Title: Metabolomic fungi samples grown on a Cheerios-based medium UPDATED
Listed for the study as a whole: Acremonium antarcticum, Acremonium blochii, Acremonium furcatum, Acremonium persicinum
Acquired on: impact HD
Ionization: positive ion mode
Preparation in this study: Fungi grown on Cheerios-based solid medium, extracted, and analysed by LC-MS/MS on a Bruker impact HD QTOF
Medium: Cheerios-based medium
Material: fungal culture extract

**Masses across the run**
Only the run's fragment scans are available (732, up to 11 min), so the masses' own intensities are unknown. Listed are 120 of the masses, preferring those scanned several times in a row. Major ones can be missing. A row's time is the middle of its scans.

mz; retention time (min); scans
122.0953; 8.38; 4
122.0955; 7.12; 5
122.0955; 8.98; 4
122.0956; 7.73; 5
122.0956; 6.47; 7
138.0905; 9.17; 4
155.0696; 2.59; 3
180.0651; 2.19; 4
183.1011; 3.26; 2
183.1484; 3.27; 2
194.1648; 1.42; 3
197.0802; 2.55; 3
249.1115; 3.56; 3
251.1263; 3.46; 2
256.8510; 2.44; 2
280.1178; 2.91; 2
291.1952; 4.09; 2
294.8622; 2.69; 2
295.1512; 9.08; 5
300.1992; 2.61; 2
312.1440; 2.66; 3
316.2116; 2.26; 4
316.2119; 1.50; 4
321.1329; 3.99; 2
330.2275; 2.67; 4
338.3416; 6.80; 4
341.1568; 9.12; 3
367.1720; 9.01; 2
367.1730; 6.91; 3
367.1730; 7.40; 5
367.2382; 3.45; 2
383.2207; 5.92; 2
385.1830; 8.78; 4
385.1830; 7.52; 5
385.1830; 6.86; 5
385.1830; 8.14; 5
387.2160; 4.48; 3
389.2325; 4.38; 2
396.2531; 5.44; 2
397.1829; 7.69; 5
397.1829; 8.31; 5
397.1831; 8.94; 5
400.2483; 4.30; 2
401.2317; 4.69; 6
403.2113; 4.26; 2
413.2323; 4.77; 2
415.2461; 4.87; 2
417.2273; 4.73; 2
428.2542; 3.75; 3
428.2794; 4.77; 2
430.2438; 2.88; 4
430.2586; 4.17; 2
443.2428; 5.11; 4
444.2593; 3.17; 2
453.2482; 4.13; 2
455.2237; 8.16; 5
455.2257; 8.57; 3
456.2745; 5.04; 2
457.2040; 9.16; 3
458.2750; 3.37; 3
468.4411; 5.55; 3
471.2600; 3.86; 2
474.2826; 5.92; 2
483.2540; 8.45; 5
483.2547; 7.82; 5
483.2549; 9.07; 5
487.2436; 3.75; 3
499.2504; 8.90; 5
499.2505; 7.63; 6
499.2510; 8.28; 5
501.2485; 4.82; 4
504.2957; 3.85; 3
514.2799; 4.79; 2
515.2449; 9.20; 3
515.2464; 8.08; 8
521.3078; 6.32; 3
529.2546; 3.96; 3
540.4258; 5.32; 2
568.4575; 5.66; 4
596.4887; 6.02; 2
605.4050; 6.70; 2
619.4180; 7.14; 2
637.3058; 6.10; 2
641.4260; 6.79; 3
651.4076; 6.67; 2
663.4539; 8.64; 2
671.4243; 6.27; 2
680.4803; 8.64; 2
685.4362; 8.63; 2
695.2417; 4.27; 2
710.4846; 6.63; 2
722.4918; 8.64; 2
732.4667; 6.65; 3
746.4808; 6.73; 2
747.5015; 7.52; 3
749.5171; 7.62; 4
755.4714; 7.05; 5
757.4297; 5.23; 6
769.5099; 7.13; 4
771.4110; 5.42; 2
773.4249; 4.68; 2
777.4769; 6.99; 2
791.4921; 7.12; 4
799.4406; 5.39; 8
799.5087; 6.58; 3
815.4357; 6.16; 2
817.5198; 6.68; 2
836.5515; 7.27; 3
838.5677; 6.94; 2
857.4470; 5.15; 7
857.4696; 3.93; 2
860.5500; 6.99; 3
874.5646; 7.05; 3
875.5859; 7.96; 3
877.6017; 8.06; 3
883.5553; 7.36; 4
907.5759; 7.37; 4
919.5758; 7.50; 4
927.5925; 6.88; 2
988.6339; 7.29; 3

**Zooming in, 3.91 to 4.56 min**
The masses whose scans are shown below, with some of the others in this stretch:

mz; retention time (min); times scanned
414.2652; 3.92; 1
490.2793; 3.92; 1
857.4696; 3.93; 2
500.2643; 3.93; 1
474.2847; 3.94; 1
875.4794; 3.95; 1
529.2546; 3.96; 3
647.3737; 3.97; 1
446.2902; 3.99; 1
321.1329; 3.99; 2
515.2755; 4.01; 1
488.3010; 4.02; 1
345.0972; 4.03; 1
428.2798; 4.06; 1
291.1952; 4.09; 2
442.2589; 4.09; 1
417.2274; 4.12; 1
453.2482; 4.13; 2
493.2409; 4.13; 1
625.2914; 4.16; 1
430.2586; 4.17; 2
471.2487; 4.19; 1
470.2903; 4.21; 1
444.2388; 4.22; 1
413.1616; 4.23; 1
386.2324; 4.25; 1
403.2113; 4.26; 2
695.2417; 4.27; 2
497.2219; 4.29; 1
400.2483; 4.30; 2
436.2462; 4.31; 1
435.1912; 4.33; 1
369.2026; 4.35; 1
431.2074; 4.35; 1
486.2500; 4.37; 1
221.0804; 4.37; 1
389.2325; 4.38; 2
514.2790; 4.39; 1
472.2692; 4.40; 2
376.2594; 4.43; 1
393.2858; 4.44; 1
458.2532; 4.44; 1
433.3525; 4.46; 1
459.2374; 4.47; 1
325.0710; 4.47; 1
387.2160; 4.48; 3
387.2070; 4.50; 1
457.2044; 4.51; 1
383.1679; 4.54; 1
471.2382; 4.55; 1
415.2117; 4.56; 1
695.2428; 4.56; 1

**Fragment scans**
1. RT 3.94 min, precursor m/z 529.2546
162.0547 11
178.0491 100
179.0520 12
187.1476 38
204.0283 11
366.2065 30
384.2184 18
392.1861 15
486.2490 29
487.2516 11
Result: Neutral losses: HNCO to 486.2490. Ranked ion formulas (unconfirmed): C28H37N2O8+, score 0.36. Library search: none.

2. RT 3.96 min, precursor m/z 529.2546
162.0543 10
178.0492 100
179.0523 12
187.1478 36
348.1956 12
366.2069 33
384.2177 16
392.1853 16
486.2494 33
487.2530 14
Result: Neutral losses: HNCO to 486.2494. Ranked ion formulas (unconfirmed): C28H37N2O8+, score 0.36. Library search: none.

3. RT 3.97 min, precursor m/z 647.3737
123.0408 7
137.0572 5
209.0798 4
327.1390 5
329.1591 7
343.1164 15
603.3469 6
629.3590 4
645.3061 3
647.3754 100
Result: Neutral losses: H2O to 629.3590. No confident formula. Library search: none.

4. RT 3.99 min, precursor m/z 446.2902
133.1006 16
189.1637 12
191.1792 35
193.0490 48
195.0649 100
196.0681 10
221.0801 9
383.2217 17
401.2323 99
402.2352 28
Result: Neutral losses: C2H7N to 401.2323. Low-mass fragments fit 133.1006 C10H13+. No confident formula. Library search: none.

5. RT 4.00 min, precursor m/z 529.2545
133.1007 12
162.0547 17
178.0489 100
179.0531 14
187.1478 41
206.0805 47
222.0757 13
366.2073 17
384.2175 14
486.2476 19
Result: Neutral losses: HNCO to 486.2476. Low-mass fragments fit 133.1007 C10H13+. Ranked ion formulas (unconfirmed): C28H37N2O8+, score 0.39. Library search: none.

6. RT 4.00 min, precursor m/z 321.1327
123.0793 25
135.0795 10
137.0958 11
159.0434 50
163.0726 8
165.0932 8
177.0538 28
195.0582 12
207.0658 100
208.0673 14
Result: Ion C17H21O6+, likely [M+H]+ of C17H20O6; structure open. Estimated probability 0.90. Class: Isocoumarans.
Candidates for C17H20O6 [M+H]+, with the chance of each: COc1c(C)c2c(c(O)c1CC=CCCCC(=O)O)C(=O)OC2: 0.22; mycophenolic acid, COc1c(C)c2c(c(O)c1CC=C(C)CCC(=O)O)C(=O)OC2: 0.15; COc1c(C)c2c(c(O)c1CCC(C)=CCC(=O)O)C(=O)OC2: 0.05; COc1c(CC=C(C)CCC(=O)O)c(O)c(C)c2c1C(=O)OC2: 0.04; COc1c(C)c2c(c(O)c1CC=C(C)CCC(=O)O)CC(=O)O2: 0.04; other: 0.50
Peak assignments: 135.0795 C9H11O+; 137.0958 C9H13O+; 159.0434 C10H7O2+; 177.0538 C10H9O3+; 207.0658 C11H11O4+

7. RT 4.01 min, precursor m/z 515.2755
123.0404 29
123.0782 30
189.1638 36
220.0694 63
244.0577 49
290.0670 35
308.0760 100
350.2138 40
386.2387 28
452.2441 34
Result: Ranked ion formulas (unconfirmed): C28H39N2O7+, score 0.14. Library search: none.

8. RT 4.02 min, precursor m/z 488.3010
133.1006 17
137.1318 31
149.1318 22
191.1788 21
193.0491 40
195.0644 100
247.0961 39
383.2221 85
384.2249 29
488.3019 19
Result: Ion C28H42NO6+, likely [M+H]+ of C28H41NO6; structure open. Estimated probability 0.80.
Peak assignments: 133.1006 C10H13+; 137.1318 C10H17+; 149.1318 C11H17+; 191.1788 C14H23+; 193.0491 C10H9O4+; 195.0644 C10H11O4+; 247.0961 C14H15O4+; 383.2221 C24H31O4+; 488.3019 precursor

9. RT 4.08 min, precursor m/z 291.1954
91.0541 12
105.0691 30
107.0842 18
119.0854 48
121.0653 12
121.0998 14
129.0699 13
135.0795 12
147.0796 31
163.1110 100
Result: Composition C18H27O3+; not identified further. Estimated probability 0.99.
Peak assignments: 91.0541 C7H7+; 105.0691 C8H9+; 107.0842 C8H11+; 119.0854 C9H11+; 121.0653 C8H9O+; 121.0998 C9H13+; 129.0699 C10H9+; 135.0795 C9H11O+; 147.0796 C10H11O+; 163.1110 C11H15O+

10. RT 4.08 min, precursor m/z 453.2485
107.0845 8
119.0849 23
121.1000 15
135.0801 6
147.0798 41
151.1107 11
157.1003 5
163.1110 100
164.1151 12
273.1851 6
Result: Ion C24H37O8+, likely [M+H]+ of C24H36O8; structure open. Estimated probability 0.85.
Peak assignments: 107.0845 C8H11+; 119.0849 C9H11+; 121.1000 C9H13+; 135.0801 C9H11O+; 147.0798 C10H11O+; 151.1107 C10H15O+; 157.1003 C12H13+; 163.1110 C11H15O+; 273.1851 C18H25O2+

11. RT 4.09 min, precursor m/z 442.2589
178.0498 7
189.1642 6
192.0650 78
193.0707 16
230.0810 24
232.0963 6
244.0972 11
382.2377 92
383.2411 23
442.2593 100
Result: Ion C26H36NO5+, likely [M+H]+ of C26H35NO5; structure open. Estimated probability 1.00.
Peak assignments: 178.0498 C9H8NO3+; 189.1642 C14H21+; 192.0650 C10H10NO3+; 230.0810 C13H12NO3+; 232.0963 C13H14NO3+; 244.0972 C14H14NO3+; 382.2377 C24H32NO3+ (C2H4O2 lost); 442.2593 precursor

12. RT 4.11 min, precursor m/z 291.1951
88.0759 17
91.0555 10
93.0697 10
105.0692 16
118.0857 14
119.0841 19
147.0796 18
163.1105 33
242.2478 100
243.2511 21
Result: Composition C18H27O3+; not identified further. Some main peaks are unassigned, so the spectrum may be mixed.

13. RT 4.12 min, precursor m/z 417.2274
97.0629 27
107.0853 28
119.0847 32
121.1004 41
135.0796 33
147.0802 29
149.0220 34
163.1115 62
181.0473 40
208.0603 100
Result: Best ion formula, uncertain: C24H33O6+. Estimated probability 0.61.
Peak assignments: 107.0853 C8H11+; 119.0847 C9H11+; 121.1004 C9H13+; 135.0796 C9H11O+; 147.0802 C10H11O+; 149.0220 C8H5O3+; 163.1115 C11H15O+

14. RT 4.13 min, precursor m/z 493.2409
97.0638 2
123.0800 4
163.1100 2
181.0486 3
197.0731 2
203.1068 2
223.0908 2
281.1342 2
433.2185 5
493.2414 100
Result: Best ion formula, uncertain: C26H37O9+. A better scan would help confirm this. Estimated probability 0.65.
Peak assignments: 97.0638 C6H9O+; 163.1100 C11H15O+; 181.0486 C9H9O4+; 203.1068 C13H15O2+; 433.2185 C24H33O7+ (C2H4O2 lost); 493.2414 precursor

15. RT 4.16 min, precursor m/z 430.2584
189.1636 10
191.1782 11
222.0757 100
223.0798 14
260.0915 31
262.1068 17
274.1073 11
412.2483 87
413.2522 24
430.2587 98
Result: [M+H]+, C25H35NO5, CC1CCC2C(C)(C)C(O)CCC2(C)C12Cc1c(O)cc3c(c1O2)CN(CCO)C3=O, Stachybotramide [level 2].
Peak assignments: 189.1636 C14H21+; 191.1782 C14H23+; 222.0757 C11H12NO4+; 260.0915 C14H14NO4+; 262.1068 C14H16NO4+; 274.1073 C15H16NO4+; 412.2483 C25H34NO4+ (H2O lost); 430.2587 precursor

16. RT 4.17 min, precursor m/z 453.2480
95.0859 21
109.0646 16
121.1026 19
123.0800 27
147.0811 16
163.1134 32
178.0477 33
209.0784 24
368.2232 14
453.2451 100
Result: Best ion formula, uncertain: C24H37O8+.

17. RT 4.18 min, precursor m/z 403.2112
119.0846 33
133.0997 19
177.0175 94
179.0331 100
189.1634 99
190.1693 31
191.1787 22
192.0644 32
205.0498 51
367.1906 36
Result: Ion C23H31O6+, likely [M+H]+ of C23H30O6; structure open. Estimated probability 0.94.
Peak assignments: 119.0846 C9H11+; 133.0997 C10H13+; 177.0175 C9H5O4+; 179.0331 C9H7O4+; 189.1634 C14H21+; 191.1787 C14H23+; 205.0498 C11H9O4+; 367.1906 C23H27O4+ (2 H2O lost)

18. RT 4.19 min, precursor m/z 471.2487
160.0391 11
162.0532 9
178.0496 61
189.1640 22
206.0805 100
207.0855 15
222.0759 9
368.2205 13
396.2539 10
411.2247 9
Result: Ion C26H35N2O6+, likely [M+H]+ of C26H34N2O6; structure open. A better scan would help confirm this. Estimated probability 0.89.
Peak assignments: 160.0391 C9H6NO2+; 162.0532 C9H8NO2+; 178.0496 C9H8NO3+; 189.1640 C14H21+; 206.0805 C11H12NO3+; 222.0759 C11H12NO4+; 368.2205 C23H30NO3+; 396.2539 C25H34NO3+ (CHNO3 lost); 411.2247 C24H31N2O4+ (C2H4O2 lost)

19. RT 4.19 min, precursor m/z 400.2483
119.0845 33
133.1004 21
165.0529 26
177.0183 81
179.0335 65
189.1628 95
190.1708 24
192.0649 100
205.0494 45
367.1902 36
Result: Best ion formula, uncertain: C24H34NO4+. Estimated probability 0.55.
Candidates for C24H33NO4 [M+H]+, with the chance of each: Stachybotrin E, CC1CCC2C(C)(C)C(O)CCC2(C)C12Cc1c(O)cc3c(c1O2)CN(C)C3=O: 0.14; other: 0.86
Peak assignments: 119.0845 C9H11+; 133.1004 C10H13+; 165.0529 C9H9O3+; 177.0183 C9H5O4+; 179.0335 C9H7O4+; 189.1628 C14H21+; 190.1708 C14H22+•; 192.0649 C10H10NO3+; 205.0494 C11H9O4+

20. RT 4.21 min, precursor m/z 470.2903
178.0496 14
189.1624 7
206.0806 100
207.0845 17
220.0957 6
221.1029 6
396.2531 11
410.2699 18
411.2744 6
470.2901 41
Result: Best ion formula, uncertain: C28H40NO5+. Estimated probability 0.86.
Peak assignments: 178.0496 C9H8NO3+; 189.1624 C14H21+; 206.0806 C11H12NO3+; 220.0957 C12H14NO3+; 396.2531 C25H34NO3+ (C3H6O2 lost); 410.2699 C26H36NO3+ (C2H4O2 lost); 470.2901 precursor

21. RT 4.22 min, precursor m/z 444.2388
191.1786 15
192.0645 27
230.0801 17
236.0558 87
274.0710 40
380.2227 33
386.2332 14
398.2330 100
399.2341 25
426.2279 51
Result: Ion C25H34NO6+, likely [M+H]+ of C25H33NO6; structure open. Estimated probability 0.96.
Candidates for C25H33NO6 [M+H]+, with the chance of each: Stachybotrin H, CC1CCC2C(C)(C)C(O)CCC2(C)C12Cc1c(O)cc3c(c1O2)CN(CC(=O)O)C3=O: 0.07; CC(C)=CCCC(C)=CCCC1(C)Oc2c(c(O)cc3c2CN(CC(=O)O)C3=O)CC1O: 0.04; other: 0.89
Peak assignments: 191.1786 C14H23+; 192.0645 C10H10NO3+; 230.0801 C13H12NO3+; 236.0558 C11H10NO5+; 274.0710 C14H12NO5+; 380.2227 C24H30NO3+ (CH2O2 + H2O lost); 386.2332 C23H32NO4+ (C2H2O2 lost); 398.2330 C24H32NO4+ (CH2O2 lost); 426.2279 C25H32NO5+ (H2O lost)

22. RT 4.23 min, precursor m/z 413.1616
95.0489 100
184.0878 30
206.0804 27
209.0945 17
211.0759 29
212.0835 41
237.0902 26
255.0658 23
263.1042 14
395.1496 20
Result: Best ion formula, uncertain: C24H21N4O3+. Another ion of the same compound would help confirm this. Estimated probability 0.67.
Peak assignments: 95.0489 C6H7O+; 184.0878 C13H12O+•; 206.0804 C11H12NO3+; 209.0945 C15H13O+; 211.0759 C14H11O2+; 212.0835 C14H12O2+•; 237.0902 C16H13O2+; 395.1496 C24H19N4O2+ (H2O lost)

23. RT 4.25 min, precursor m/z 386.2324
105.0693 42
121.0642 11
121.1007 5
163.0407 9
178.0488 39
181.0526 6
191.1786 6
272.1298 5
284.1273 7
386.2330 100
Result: Best ion formula, uncertain: C23H32NO4+. Estimated probability 0.53.
Peak assignments: 105.0693 C8H9+; 121.0642 C8H9O+; 121.1007 C9H13+; 178.0488 C9H8NO3+; 181.0526 C12H7NO+•; 191.1786 C14H23+; 284.1273 C17H18NO3+; 386.2330 precursor

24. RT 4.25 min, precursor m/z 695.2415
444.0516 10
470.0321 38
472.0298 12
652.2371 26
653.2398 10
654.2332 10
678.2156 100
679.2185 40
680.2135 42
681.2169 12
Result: Neutral losses: NH3 to 678.2156, HNCO to 652.2371. Ranked ion formulas (unconfirmed): C30H39N4O15+, score 0.29. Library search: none.

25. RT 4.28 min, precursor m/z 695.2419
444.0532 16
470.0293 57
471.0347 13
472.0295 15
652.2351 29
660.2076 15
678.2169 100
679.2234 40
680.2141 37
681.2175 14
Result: Neutral losses: NH3 to 678.2169, HNCO to 652.2351. Ranked ion formulas (unconfirmed): C30H39N4O15+, score 0.60; C36H42BrF2N4O3+, score 0.09. Under C30H39N4O15+: peaks explained: 678.2169 C30H36N3O15+, 652.2351 C29H38N3O14+, 470.0293 C16H12N3O14+. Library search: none.

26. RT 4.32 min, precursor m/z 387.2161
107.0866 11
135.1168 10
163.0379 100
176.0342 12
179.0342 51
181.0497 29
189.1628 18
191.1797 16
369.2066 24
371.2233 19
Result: Composition C23H31O5+; not identified further. Estimated probability 1.00.
Peak assignments: 135.1168 C10H15+; 163.0379 C9H7O3+; 179.0342 C9H7O4+; 181.0497 C9H9O4+; 189.1628 C14H21+; 191.1797 C14H23+; 369.2066 C23H29O4+ (H2O lost)

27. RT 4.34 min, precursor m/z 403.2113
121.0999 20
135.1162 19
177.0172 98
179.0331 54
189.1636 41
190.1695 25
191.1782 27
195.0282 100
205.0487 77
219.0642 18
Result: Composition C23H31O6+; not identified further. Estimated probability 1.00.
Peak assignments: 121.0999 C9H13+; 135.1162 C10H15+; 177.0172 C9H5O4+; 179.0331 C9H7O4+; 189.1636 C14H21+; 191.1782 C14H23+; 195.0282 C9H7O5+; 205.0487 C11H9O4+; 219.0642 C12H11O4+

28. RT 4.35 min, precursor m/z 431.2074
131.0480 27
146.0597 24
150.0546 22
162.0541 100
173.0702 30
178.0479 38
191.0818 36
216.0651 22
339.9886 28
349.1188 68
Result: Ranked ion formulas (unconfirmed): C25H27N4O3+, score 0.37. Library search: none.

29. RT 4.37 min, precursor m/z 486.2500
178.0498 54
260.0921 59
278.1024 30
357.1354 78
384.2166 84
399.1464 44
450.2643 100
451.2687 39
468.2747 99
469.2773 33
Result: No confident formula. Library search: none.

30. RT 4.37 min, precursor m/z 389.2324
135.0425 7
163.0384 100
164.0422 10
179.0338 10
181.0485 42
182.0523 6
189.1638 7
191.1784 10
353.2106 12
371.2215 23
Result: [M+H]+ of C23H32O5; a weak lead is Mer-NF5003E, CC1CCC2C(C)(C)C(O)CCC2(C)C12Cc1c(O)cc(CO)c(C=O)c1O2 or something close to it. Estimated probability 0.61.
Candidates for C23H32O5 [M+H]+, with the chance of each: Mer-NF5003E, CC1CCC2C(C)(C)C(O)CCC2(C)C12Cc1c(O)cc(CO)c(C=O)c1O2: 0.35; Myrothecisin D, CC1CCC2C(=CCC(O)C2(C)C)C1(C)Cc1c(O)cc(CO)c(C=O)c1O: 0.19; CC1CCC2C(C)(C)C(O)CCC2(C)C12Cc1c(cc(CO)c(C=O)c1O)O2: 0.13; other: 0.33
Peak assignments: 135.0425 C8H7O2+; 163.0384 C9H7O3+; 179.0338 C9H7O4+; 181.0485 C9H9O4+; 189.1638 C14H21+; 191.1784 C14H23+; 353.2106 C23H29O3+ (2 H2O lost); 371.2215 C23H31O4+ (H2O lost)

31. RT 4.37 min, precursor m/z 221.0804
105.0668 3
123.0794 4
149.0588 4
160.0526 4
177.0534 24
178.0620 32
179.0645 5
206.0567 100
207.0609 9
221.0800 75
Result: [M+H]+ of C12H12O4; probably Eugenitin, COc1cc2oc(C)cc(=O)c2c(O)c1C or a near isomer. Estimated probability 0.77.
Candidates for C12H12O4 [M+H]+, with the chance of each: Eugenitin, COc1cc2oc(C)cc(=O)c2c(O)c1C: 0.36; 2,6-dimethyl-5-methoxyl-7-hydroxylchromone, COc1c(C)c(O)cc2oc(C)cc(=O)c12: 0.06; Isoeugenitin, COc1cc(O)c2c(=O)cc(C)oc2c1C: 0.04; other: 0.54
Peak assignments: 177.0534 C10H9O3+ (C2H4O lost); 178.0620 C10H10O3+•; 206.0567 C11H10O4+•; 221.0800 precursor

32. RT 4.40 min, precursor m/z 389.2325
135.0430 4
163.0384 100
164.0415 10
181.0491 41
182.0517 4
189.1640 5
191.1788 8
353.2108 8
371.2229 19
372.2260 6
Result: [M+H]+ of C23H32O5; a weak lead is Mer-NF5003E, CC1CCC2C(C)(C)C(O)CCC2(C)C12Cc1c(O)cc(CO)c(C=O)c1O2 or something close to it. Estimated probability 0.62.
Candidates for C23H32O5 [M+H]+, with the chance of each: Mer-NF5003E, CC1CCC2C(C)(C)C(O)CCC2(C)C12Cc1c(O)cc(CO)c(C=O)c1O2: 0.36; Myrothecisin D, CC1CCC2C(=CCC(O)C2(C)C)C1(C)Cc1c(O)cc(CO)c(C=O)c1O: 0.19; CC1CCC2C(C)(C)C(O)CCC2(C)C12Cc1c(cc(CO)c(C=O)c1O)O2: 0.13; other: 0.32
Peak assignments: 135.0430 C8H7O2+; 163.0384 C9H7O3+; 181.0491 C9H9O4+; 189.1640 C14H21+; 191.1788 C14H23+; 353.2108 C23H29O3+ (2 H2O lost); 371.2229 C23H31O4+ (H2O lost)

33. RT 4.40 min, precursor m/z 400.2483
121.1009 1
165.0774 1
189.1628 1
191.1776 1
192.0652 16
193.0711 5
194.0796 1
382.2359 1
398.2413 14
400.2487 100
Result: Ion C24H34NO4+, likely [M+H]+ of C24H33NO4; structure open.

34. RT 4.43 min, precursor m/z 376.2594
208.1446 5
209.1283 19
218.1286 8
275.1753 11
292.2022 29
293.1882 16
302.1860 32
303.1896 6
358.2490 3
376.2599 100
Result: [M+H]+ of C21H33N3O3, probably CC(C)(C)C(=O)Nc1cc(NC(=O)C(C)(C)C)cc(NC(=O)C(C)(C)C)c1. Estimated probability 0.71.
Candidates for C21H33N3O3 [M+H]+, with the chance of each: CC(C)(C)C(=O)Nc1cc(NC(=O)C(C)(C)C)cc(NC(=O)C(C)(C)C)c1: 0.71; other: 0.29
Peak assignments: 208.1446 C11H18N3O+; 209.1283 C11H17N2O2+; 218.1286 C12H16N3O+; 275.1753 C16H23N2O2+; 292.2022 C16H26N3O2+ (C5H8O lost); 302.1860 C17H24N3O2+ (C4H10O lost); 358.2490 C21H32N3O2+ (H2O lost); 376.2599 precursor

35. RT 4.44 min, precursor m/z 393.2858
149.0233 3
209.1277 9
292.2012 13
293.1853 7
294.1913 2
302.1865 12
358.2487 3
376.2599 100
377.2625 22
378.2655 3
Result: Elutes with scan 34, and the two masses fit one molecule, C21H33N3O3, as [M+H]+ there and [M+NH4]+ here. [M+NH4]+ of C21H33N3O3; best candidate, uncertain: CC(C)(C)C(=O)Nc1cc(NC(=O)C(C)(C)C)cc(NC(=O)C(C)(C)C)c1. Estimated probability 0.67.
Candidates for C21H33N3O3 [M+NH4]+, with the chance of each: CC(C)(C)C(=O)Nc1cc(NC(=O)C(C)(C)C)cc(NC(=O)C(C)(C)C)c1: 0.67; N-[3,5-bis(2-methylbutanoylamino)phenyl]-2-methylbutanamide, CCC(C)C(=O)Nc1cc(NC(=O)C(C)CC)cc(NC(=O)C(C)CC)c1: 0.05; other: 0.28
Peak assignments: 209.1277 C11H17N2O2+; 292.2012 C16H26N3O2+; 293.1853 C16H25N2O3+; 302.1865 C19H26O3+•; 376.2599 C21H34N3O3+ (NH3 lost)

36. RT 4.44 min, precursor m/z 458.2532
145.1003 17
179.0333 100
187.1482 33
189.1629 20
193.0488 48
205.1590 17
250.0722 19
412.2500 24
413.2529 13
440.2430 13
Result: Ion C26H36NO6+, likely [M+H]+ of C26H35NO6; structure open. Estimated probability 0.83.
Candidates for C26H35NO6 [M+H]+, with the chance of each: CC(C(=O)O)N1Cc2c(cc(O)c3c2OC2(C3)C(C)CCC3C(C)(C)C(O)CCC32C)C1=O: 0.45; CC(=O)CN1Cc2c(cc(O)c3c2OC2(C3)C(C)CCC3C(C)(C)C(O)C(O)CC32C)C1=O (in silico): 0.04; other: 0.51
Peak assignments: 145.1003 C11H13+; 179.0333 C9H7O4+; 187.1482 C14H19+; 189.1629 C14H21+; 193.0488 C10H9O4+; 205.1590 C14H21O+; 250.0722 C12H12NO5+; 412.2500 C25H34NO4+ (CH2O2 lost); 413.2529 C25H35NO4+•; 440.2430 C26H34NO5+ (H2O lost)

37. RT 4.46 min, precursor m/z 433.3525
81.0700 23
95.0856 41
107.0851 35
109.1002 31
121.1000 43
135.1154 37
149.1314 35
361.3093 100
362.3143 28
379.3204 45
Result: Ion C24H49O6+, likely [M+H]+ of C24H48O6; structure open. Estimated probability 0.72.
Candidates for C24H48O6 [M+H]+, with the chance of each: CCCCCCCC(O)C(O)CCC(O)C(O)CCCCCCCCCCC(=O)O (in silico): 0.06; Tetrasclerol F, CCCCCCCCCC(O)C(O)CCC(O)C(O)CCCCCCCCC(=O)O: 0.04; other: 0.90
Peak assignments: 81.0700 C6H9+; 95.0856 C7H11+; 107.0851 C8H11+; 109.1002 C8H13+; 121.1000 C9H13+; 135.1154 C10H15+; 149.1314 C11H17+; 361.3093 C24H41O2+; 379.3204 C24H43O3+ (3 H2O lost)

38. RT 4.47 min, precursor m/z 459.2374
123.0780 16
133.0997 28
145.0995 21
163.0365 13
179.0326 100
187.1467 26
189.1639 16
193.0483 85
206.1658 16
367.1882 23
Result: Ion C26H35O7+, likely [M+H]+ of C26H34O7; structure open. Estimated probability 0.81.
Peak assignments: 133.0997 C10H13+; 145.0995 C11H13+; 179.0326 C9H7O4+; 187.1467 C14H19+; 189.1639 C14H21+; 193.0483 C10H9O4+; 206.1658 C14H22O+•; 367.1882 C23H27O4+ (C3H8O3 lost)

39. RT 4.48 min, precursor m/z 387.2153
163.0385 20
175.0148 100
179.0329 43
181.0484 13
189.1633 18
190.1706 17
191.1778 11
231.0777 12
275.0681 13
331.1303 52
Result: Ion C23H31O5+, likely [M+H]+ of C23H30O5; structure open. Some main peaks are unassigned, so the spectrum may be mixed.

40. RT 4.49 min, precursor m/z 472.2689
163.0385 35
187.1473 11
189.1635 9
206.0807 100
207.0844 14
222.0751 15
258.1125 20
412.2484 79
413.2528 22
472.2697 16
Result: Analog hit: Chartarlactam K | CC(=O)OC1C(O)CC2(C)C(CCC(C)C23Cc2c(O)cc4c(c2O3)CNC4=O)C1(C)C | [M+H]+ | delta +28.0313 | +C2H4. Likely C27H37NO6, observed as [M+H]+. Treat the relationship as a lead only.
Peak assignments: 187.1473 C14H19+; 189.1635 C14H21+; 206.0807 C11H12NO3+; 258.1125 C15H16NO3+; 412.2484 C25H34NO4+ (C2H4O2 lost); 472.2697 precursor

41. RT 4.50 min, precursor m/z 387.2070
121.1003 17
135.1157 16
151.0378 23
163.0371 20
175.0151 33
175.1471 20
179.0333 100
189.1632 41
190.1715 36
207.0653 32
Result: No confident formula. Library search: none.

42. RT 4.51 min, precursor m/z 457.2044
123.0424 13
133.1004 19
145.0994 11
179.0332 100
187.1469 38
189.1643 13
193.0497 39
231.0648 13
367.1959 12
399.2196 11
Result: Neutral losses: C12H20O10 to 133.1004. Low-mass fragments fit 133.1004 C10H13+. No confident formula. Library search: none.

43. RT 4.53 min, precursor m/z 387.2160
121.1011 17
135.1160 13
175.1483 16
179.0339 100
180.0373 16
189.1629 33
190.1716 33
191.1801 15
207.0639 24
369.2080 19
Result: Composition C23H31O5+; not identified further. Estimated probability 1.00.
Peak assignments: 121.1011 C9H13+; 135.1160 C10H15+; 175.1483 C13H19+; 179.0339 C9H7O4+; 189.1629 C14H21+; 190.1716 C14H22+•; 191.1801 C14H23+; 207.0639 C11H11O4+

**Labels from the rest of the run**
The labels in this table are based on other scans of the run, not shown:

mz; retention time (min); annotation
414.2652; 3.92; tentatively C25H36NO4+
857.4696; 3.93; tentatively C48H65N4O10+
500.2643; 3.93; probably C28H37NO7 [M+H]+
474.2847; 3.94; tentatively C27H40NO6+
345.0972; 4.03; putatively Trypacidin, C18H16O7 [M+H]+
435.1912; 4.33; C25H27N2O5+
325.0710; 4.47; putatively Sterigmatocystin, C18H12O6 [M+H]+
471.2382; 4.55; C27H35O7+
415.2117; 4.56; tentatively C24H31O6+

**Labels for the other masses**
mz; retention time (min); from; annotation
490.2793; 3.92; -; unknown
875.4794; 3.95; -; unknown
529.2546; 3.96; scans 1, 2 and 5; unknown
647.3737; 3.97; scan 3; unknown
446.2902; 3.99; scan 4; unknown
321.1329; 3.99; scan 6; probably C17H20O6 [M+H]+
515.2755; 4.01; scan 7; unknown
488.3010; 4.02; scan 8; probably C28H41NO6 [M+H]+
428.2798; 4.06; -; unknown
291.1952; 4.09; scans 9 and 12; C18H27O3+
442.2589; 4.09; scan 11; probably C26H35NO5 [M+H]+
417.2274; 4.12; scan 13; tentatively C24H33O6+
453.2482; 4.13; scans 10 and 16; probably C24H36O8 [M+H]+
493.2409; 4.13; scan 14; tentatively C26H37O9+
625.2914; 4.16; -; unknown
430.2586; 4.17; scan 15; putatively Stachybotramide, C25H35NO5 [M+H]+
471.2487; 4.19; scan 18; probably C26H34N2O6 [M+H]+
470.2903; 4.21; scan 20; tentatively C28H40NO5+
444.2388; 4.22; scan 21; probably C25H33NO6 [M+H]+
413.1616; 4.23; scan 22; tentatively C24H21N4O3+
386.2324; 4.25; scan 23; tentatively C23H32NO4+
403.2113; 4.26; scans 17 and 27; probably C23H30O6 [M+H]+
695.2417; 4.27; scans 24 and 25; unknown
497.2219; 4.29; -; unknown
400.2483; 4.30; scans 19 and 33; probably C24H33NO4 [M+H]+
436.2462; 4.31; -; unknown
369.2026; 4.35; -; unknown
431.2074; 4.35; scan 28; unknown
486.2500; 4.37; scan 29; unknown
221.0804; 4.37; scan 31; likely Eugenitin or an isomer, C12H12O4 [M+H]+
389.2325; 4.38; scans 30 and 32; tentatively Mer-NF5003E or an isomer, C23H32O5 [M+H]+
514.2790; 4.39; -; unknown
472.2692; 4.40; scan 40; probably C27H37NO6 [M+H]+
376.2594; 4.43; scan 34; likely CC(C)(C)C(=O)Nc1cc(NC(=O)C(C)(C)C)cc(NC(=O)C(C)(C)C)c1, C21H33N3O3 [M+H]+, usually a lab contaminant
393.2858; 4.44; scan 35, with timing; probably [M+NH4]+ of the molecule that gives 376.2594 (C21H33N3O3), usually a lab contaminant
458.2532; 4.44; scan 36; probably C26H35NO6 [M+H]+
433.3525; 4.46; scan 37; probably C24H48O6 [M+H]+
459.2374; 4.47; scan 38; probably C26H34O7 [M+H]+
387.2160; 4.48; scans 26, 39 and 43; probably C23H30O5 [M+H]+ (the spectrum may be mixed)
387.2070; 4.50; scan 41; unknown
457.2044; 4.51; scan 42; unknown
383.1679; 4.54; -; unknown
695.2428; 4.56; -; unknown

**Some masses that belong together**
- At 4.43 min, 2 masses probably come from one molecule, likely CC(C)(C)C(=O)Nc1cc(NC(=O)C(C)(C)C)cc(NC(=O)C(C)(C)C)c1 (C21H33N3O3), usually a lab contaminant: 376.2594 [M+H]+ and 393.2858 [M+NH4]+.